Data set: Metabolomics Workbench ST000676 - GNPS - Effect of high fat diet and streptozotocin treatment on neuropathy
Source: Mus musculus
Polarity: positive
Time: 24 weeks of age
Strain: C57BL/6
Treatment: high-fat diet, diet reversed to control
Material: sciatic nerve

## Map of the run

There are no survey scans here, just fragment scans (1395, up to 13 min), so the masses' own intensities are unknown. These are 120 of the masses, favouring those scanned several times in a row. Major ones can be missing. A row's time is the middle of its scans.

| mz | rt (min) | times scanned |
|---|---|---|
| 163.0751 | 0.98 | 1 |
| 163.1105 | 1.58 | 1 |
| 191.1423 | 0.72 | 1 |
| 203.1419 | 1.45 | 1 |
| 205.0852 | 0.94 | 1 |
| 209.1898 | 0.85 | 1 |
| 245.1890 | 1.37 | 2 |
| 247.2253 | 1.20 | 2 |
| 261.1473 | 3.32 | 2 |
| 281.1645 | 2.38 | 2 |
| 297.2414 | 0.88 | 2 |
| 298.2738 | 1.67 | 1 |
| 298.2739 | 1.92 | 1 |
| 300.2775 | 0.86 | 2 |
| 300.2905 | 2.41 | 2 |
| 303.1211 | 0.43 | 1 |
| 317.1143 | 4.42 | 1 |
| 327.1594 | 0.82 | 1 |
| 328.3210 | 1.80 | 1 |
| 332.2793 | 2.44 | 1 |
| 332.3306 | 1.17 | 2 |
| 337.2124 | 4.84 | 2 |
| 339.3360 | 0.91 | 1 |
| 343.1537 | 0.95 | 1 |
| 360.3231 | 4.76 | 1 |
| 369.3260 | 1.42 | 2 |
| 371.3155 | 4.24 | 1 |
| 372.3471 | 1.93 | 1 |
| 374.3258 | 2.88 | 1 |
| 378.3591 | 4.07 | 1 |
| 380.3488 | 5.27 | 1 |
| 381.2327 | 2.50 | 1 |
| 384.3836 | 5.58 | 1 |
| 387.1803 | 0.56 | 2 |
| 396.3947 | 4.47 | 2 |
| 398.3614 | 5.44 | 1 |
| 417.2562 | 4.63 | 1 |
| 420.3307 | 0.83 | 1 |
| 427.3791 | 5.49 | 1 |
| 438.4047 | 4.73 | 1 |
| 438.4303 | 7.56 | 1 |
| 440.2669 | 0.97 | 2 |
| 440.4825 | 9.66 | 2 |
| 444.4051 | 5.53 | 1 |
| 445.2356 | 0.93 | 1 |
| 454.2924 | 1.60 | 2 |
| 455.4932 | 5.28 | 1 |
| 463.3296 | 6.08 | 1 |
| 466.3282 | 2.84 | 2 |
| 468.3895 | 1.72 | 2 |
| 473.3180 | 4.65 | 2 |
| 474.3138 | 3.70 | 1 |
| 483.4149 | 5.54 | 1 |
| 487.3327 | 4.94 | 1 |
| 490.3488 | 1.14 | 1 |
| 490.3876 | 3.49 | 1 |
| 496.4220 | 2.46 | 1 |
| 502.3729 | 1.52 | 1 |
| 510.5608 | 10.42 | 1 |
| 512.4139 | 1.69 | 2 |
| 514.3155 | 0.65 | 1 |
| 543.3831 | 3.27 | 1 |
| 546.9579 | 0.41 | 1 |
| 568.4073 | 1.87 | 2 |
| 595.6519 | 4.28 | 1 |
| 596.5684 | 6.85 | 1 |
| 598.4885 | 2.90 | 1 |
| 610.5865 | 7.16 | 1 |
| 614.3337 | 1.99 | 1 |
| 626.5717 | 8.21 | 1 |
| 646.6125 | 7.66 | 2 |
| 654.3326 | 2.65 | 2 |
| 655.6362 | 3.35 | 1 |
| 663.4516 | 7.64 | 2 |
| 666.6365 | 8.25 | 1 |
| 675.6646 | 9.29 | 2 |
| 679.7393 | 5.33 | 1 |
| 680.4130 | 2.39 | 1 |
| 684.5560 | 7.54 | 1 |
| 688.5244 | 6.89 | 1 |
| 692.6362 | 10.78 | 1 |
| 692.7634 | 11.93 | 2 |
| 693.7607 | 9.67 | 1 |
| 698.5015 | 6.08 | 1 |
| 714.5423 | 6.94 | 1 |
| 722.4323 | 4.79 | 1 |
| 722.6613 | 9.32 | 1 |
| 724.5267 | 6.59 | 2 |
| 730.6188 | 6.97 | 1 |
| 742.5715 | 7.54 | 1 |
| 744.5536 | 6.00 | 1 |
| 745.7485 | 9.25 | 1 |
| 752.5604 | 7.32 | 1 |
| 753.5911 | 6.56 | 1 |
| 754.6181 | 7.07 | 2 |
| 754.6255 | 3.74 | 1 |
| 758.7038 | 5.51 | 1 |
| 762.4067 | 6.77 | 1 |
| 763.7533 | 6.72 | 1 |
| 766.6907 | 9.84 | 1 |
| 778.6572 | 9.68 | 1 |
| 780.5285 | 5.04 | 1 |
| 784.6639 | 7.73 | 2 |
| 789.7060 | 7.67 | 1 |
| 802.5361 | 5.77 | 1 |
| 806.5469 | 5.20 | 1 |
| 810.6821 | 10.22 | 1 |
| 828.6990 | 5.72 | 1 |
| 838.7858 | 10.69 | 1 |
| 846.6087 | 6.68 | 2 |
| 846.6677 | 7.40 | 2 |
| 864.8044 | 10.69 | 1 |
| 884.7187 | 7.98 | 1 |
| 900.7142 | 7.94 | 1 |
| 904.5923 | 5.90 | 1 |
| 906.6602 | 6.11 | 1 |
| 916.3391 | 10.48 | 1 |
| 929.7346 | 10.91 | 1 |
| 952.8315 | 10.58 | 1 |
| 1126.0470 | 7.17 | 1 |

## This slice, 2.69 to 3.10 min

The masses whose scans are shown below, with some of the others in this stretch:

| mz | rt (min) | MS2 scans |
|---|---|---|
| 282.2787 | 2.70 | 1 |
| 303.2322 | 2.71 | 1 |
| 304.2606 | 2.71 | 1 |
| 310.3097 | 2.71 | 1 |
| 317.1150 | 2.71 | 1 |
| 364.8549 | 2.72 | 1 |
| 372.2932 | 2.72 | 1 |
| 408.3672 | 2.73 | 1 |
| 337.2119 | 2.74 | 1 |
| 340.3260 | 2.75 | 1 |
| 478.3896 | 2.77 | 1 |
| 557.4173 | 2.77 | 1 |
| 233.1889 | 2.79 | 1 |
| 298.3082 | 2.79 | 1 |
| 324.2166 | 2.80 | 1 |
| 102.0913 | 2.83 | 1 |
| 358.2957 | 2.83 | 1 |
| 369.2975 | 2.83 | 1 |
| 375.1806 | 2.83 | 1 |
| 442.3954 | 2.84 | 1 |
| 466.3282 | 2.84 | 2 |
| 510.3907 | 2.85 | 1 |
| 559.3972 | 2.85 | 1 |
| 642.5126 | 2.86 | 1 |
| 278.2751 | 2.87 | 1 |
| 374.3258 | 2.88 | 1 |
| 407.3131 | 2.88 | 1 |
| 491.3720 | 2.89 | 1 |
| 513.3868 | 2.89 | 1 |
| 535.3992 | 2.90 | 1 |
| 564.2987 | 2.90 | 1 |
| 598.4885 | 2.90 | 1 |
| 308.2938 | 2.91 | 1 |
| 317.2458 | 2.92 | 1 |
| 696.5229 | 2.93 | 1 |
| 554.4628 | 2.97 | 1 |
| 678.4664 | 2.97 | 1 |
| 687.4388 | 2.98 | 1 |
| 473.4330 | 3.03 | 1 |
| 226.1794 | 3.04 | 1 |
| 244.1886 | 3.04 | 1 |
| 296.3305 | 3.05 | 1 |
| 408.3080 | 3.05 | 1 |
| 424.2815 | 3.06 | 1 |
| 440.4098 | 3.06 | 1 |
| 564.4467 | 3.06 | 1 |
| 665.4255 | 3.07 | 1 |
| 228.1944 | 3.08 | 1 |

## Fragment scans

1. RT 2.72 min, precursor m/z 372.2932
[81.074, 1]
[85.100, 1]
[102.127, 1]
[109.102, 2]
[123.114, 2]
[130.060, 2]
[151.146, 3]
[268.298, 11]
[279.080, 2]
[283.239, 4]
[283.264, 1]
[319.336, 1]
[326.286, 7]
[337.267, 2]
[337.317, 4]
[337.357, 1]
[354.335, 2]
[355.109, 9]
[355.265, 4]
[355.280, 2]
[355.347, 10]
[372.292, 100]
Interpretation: Neutral losses: CH2O2 to 326.286. By mass alone: 109.102 C8H13+, 102.127 C6H16N+, 85.100 C6H13+. No confident formula. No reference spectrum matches.

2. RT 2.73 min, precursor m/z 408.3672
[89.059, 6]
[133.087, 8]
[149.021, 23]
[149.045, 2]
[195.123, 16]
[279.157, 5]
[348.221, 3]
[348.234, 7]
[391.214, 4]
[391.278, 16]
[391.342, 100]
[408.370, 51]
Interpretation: Ion C22H50NO5+, likely [M+NH4]+ of C22H46O5; structure open. Likely class: Organooxygen compounds. This scan alone may not settle the call.
Chance of each structure for C22H46O5 [M+NH4]+:
- 2-[2-[2-(2-tetradecoxyethoxy)ethoxy]ethoxy]ethanol, CCCCCCCCCCCCCCOCCOCCOCCOCCO 0.45
- other 0.55
Peaks:
- 195.123 C8H19O5+
- 391.342 C22H47O5+ (NH3 lost)
- 408.370 C22H50NO5+ precursor

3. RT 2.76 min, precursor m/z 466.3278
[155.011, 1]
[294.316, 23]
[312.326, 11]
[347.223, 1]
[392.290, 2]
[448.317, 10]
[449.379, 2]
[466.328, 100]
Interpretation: Ion C23H49NO6P+, likely [M+H]+ of C23H48NO6P; structure open. Likely class: Glycerophospholipids.
Peaks:
- 294.316 C20H40N+
- 312.326 C20H42NO+
- 392.290 C20H43NO4P+ (C3H6O2 lost)
- 448.317 C23H47NO5P+ (H2O lost)
- 466.328 C23H49NO6P+ precursor

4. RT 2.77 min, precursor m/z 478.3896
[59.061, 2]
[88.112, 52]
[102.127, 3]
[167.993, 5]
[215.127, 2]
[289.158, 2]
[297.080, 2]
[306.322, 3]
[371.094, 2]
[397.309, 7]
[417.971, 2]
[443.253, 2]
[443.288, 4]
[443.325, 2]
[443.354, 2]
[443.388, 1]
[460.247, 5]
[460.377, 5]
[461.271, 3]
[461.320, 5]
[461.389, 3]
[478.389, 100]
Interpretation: Best ion formula, uncertain: C29H52NO4+.
Peaks:
- 88.112 C5H14N+
- 102.127 C6H16N+
- 215.127 C11H19O4+
- 397.309 C27H41O2+
- 460.377 C29H50NO3+ (H2O lost)
- 478.389 C29H52NO4+ precursor

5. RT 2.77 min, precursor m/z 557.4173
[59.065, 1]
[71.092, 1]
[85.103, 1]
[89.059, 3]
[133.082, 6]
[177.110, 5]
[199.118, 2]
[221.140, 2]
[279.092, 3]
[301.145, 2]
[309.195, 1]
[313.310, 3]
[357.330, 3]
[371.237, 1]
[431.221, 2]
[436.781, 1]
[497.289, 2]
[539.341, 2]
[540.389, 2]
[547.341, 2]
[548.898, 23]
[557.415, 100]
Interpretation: Neutral losses: NH3 to 540.389. By mass alone: 89.059 C4H9O2+. No confident formula. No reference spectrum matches.

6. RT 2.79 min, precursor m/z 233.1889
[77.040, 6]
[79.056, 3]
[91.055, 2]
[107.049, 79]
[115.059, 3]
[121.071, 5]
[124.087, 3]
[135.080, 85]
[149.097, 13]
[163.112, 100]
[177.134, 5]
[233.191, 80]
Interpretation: The ion is C16H25O+.
Peaks:
- 107.049 C7H7O+
- 135.080 C9H11O+ (C7H14 lost)
- 163.112 C11H15O+ (C5H10 lost)
- 233.191 C16H25O+ precursor

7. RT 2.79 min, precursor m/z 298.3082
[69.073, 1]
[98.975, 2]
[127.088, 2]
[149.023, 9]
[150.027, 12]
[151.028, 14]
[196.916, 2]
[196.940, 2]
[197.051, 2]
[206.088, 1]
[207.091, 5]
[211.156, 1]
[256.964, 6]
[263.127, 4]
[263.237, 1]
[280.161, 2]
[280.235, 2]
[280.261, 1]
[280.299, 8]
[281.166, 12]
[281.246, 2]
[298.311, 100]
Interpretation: Best ion formula, uncertain: C19H40NO+. This scan alone may not settle the call.

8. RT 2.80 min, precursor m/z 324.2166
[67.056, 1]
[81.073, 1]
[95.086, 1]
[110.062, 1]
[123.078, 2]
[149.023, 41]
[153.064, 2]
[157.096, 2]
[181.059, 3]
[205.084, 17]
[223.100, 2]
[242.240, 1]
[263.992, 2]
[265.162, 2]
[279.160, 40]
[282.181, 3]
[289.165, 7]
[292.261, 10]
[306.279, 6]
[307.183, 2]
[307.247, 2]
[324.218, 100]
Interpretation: The ion is C18H30NO4+. This scan alone may not settle the call.
Peaks:
- 149.023 C8H5O3+
- 279.160 C16H23O4+ (C2H7N lost)
- 324.218 C18H30NO4+ precursor

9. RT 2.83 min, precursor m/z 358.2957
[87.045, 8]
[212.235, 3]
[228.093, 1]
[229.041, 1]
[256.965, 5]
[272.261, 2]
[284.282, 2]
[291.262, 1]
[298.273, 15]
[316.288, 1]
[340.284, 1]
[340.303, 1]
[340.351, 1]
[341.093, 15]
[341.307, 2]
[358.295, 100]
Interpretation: Best ion formula, uncertain: C20H40NO4+. The call may need more than this one scan.

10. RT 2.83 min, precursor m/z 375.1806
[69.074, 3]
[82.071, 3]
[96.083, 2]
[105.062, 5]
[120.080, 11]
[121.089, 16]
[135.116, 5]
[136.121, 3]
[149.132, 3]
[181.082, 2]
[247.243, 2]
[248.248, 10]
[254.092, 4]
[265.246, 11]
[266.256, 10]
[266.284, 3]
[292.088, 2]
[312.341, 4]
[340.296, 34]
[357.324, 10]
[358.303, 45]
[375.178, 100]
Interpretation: By mass alone: 149.132 C11H17+, 135.116 C10H15+, 120.080 C8H10N+. Often a marker: 120.080 (phenylalanine immonium); isomers are possible. No confident formula. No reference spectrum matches.

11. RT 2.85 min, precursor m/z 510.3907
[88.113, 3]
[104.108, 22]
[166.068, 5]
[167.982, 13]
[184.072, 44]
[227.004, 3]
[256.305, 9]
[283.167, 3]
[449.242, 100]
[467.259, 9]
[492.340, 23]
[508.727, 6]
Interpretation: The ion is C26H57NO6P+.

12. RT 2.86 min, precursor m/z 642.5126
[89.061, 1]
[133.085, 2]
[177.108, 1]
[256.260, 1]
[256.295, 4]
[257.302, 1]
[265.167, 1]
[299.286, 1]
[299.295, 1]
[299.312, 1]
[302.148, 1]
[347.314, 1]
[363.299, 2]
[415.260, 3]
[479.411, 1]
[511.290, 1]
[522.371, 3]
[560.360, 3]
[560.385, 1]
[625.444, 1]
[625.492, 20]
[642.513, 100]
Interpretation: The ion is C33H72NO10+. This scan alone may not settle the call.

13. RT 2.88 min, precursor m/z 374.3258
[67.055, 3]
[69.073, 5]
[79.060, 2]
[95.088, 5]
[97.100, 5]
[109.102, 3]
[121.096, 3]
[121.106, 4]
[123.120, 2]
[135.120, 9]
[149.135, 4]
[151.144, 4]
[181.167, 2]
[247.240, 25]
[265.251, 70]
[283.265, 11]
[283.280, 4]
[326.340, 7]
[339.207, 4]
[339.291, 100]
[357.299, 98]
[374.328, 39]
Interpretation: Tentatively the lipid MG 18:1 (C21H40O4, [M+NH4]+). Another ion of the same compound would help confirm this.
Peaks:
- 339.291 C21H39O3+ (H2O + NH3 lost)
- 357.299 C21H41O4+ (NH3 lost)
- 374.328 C21H44NO4+ precursor

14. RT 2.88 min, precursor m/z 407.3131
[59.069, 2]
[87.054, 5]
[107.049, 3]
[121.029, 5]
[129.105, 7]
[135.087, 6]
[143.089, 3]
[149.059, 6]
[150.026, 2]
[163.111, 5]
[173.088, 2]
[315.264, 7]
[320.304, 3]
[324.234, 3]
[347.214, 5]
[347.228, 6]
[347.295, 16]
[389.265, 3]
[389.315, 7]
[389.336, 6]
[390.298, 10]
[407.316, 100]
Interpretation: The ion is C25H43O4+. This scan alone may not settle the call.

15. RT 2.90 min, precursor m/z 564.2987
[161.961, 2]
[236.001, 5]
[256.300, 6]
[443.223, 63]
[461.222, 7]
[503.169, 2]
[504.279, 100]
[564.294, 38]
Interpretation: Neutral losses: C2H4O2 to 504.279. Candidate ion formulas, none certain: C30H46NO7S+ 0.40. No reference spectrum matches.

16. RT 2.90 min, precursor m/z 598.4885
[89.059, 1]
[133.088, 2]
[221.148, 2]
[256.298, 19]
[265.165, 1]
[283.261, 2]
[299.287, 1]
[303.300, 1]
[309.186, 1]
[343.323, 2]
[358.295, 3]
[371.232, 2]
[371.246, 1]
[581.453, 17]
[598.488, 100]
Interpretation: The ion is C31H68NO9+. This scan alone may not settle the call.

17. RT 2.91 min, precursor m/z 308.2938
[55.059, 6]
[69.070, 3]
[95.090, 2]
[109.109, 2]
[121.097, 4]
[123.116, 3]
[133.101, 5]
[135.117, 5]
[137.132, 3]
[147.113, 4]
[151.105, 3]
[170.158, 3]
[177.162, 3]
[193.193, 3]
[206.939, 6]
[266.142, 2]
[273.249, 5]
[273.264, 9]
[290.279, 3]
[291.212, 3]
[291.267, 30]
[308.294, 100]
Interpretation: The ion is C20H38NO+.

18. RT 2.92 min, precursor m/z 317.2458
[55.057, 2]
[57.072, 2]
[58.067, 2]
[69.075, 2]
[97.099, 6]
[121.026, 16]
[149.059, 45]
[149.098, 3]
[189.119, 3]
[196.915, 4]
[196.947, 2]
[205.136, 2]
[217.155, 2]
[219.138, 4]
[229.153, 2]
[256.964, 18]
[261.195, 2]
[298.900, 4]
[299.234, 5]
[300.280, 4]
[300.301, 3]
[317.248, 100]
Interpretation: Best ion formula, uncertain: C21H33O2+. This scan alone may not settle the call.

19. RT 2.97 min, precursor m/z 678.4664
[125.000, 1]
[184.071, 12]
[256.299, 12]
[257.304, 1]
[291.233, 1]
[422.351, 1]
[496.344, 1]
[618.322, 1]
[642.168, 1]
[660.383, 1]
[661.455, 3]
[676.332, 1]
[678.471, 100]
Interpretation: Best ion formula, uncertain: C35H69NO9P+. This scan alone may not settle the call.

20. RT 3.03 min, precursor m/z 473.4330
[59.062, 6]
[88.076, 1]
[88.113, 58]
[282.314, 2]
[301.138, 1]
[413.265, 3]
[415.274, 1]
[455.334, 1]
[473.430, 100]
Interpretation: By mass alone: 88.113 C5H14N+. Candidate ion formulas, none certain: C27H57N2O4+ 0.11. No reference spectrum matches.

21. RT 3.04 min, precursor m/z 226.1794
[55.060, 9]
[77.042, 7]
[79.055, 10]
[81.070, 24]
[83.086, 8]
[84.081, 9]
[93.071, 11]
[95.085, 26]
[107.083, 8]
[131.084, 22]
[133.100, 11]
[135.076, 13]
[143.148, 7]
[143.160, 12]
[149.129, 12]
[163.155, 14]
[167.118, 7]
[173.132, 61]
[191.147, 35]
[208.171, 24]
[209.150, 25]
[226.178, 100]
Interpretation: The ion is C13H24NO2+. This scan alone may not settle the call.

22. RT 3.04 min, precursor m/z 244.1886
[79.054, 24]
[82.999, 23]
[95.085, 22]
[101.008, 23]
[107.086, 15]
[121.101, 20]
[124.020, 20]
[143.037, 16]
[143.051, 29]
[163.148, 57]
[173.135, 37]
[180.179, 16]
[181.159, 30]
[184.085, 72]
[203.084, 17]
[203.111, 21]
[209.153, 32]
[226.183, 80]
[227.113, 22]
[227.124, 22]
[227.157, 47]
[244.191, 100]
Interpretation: By mass alone: 95.085 C7H11+. No confident formula. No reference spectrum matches.

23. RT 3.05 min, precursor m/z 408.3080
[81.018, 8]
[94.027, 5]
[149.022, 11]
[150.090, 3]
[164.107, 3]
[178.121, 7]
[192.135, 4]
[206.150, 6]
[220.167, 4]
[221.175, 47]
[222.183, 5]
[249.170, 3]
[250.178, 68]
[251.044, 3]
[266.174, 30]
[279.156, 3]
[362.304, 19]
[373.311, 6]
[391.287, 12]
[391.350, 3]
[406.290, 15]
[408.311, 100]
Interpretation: Best ion formula, uncertain: C24H42NO4+. This scan alone may not settle the call.

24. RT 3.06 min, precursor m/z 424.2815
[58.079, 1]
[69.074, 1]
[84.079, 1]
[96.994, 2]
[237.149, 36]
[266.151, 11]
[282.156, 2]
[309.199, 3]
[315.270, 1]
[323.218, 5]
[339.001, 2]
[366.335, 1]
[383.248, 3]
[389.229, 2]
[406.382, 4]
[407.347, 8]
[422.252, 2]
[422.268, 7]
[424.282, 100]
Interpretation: Best ion formula, uncertain: C27H38NO3+. This scan alone may not settle the call.
Peaks:
- 237.149 C14H21O3+
- 424.282 C27H38NO3+ precursor

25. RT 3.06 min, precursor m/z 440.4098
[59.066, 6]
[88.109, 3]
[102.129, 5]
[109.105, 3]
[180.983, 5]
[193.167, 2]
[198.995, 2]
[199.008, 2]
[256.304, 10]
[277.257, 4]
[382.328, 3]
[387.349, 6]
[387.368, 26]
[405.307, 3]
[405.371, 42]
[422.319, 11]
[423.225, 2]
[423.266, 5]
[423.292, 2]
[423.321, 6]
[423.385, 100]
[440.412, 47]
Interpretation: The ion is C27H54NO3+. This scan alone may not settle the call.
Peaks:
- 405.371 C27H49O2+ (H2O + NH3 lost)
- 423.385 C27H51O3+ (NH3 lost)
- 440.412 C27H54NO3+ precursor

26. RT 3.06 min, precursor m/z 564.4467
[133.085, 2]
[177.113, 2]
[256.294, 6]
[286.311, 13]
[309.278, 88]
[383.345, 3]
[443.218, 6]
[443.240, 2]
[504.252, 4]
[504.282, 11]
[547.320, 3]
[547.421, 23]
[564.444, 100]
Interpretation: Best ion formula, uncertain: C30H62NO8+.
Peaks:
- 286.311 C18H40NO+
- 309.278 C20H37O2+
- 547.421 C30H59O8+ (NH3 lost)
- 564.444 C30H62NO8+ precursor

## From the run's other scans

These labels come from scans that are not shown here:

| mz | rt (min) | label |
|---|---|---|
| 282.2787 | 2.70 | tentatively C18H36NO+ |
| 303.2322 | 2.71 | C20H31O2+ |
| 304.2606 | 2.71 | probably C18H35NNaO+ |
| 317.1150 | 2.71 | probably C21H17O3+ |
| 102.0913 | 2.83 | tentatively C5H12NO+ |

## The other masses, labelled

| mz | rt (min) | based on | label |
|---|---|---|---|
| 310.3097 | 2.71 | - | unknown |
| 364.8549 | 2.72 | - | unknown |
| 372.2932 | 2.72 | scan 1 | unknown |
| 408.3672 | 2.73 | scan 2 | probably C22H46O5 [M+NH4]+ |
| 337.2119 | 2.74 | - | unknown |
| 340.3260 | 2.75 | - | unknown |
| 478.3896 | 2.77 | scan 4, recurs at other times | tentatively C29H52NO4+ (perhaps background, or a peak's tail) |
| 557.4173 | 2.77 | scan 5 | unknown |
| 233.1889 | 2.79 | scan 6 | C16H25O+ |
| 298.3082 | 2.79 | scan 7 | tentatively C19H40NO+ |
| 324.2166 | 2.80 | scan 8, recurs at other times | probably C18H30NO4+ (perhaps background, or a peak's tail) |
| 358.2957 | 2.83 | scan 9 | tentatively C20H40NO4+ |
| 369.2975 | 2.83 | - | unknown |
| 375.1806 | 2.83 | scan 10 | unknown |
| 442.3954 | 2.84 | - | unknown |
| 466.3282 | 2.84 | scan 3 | probably C23H48NO6P [M+H]+ |
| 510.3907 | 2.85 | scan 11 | probably C26H57NO6P+ |
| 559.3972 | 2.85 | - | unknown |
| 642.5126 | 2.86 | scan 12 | probably C33H72NO10+, in a PEG-type series, so probably a contaminant |
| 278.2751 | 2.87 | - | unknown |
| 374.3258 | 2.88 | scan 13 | tentatively MG 18:1, C21H40O4 [M+NH4]+ |
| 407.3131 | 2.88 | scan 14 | probably C25H43O4+ |
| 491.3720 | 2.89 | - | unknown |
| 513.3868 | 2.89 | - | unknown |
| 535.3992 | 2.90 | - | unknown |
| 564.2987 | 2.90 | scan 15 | unknown |
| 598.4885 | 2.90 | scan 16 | probably C31H68NO9+, in a PEG-type series, so probably a contaminant |
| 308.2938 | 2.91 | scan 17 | probably C20H38NO+ |
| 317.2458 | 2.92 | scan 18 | tentatively C21H33O2+ |
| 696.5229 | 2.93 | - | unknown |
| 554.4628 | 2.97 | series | likely an ethoxylated polymer, in a series with steps of C2H4O |
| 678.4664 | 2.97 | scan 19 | tentatively C35H69NO9P+ |
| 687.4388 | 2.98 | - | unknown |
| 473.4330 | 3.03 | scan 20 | unknown |
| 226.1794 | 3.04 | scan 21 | probably C13H24NO2+ |
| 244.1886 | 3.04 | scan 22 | unknown |
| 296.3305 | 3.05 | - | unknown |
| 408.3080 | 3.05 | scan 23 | tentatively C24H42NO4+ |
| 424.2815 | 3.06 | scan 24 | tentatively C27H38NO3+ |
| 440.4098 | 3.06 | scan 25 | probably C27H54NO3+ |
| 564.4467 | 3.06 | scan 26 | tentatively C30H62NO8+ |
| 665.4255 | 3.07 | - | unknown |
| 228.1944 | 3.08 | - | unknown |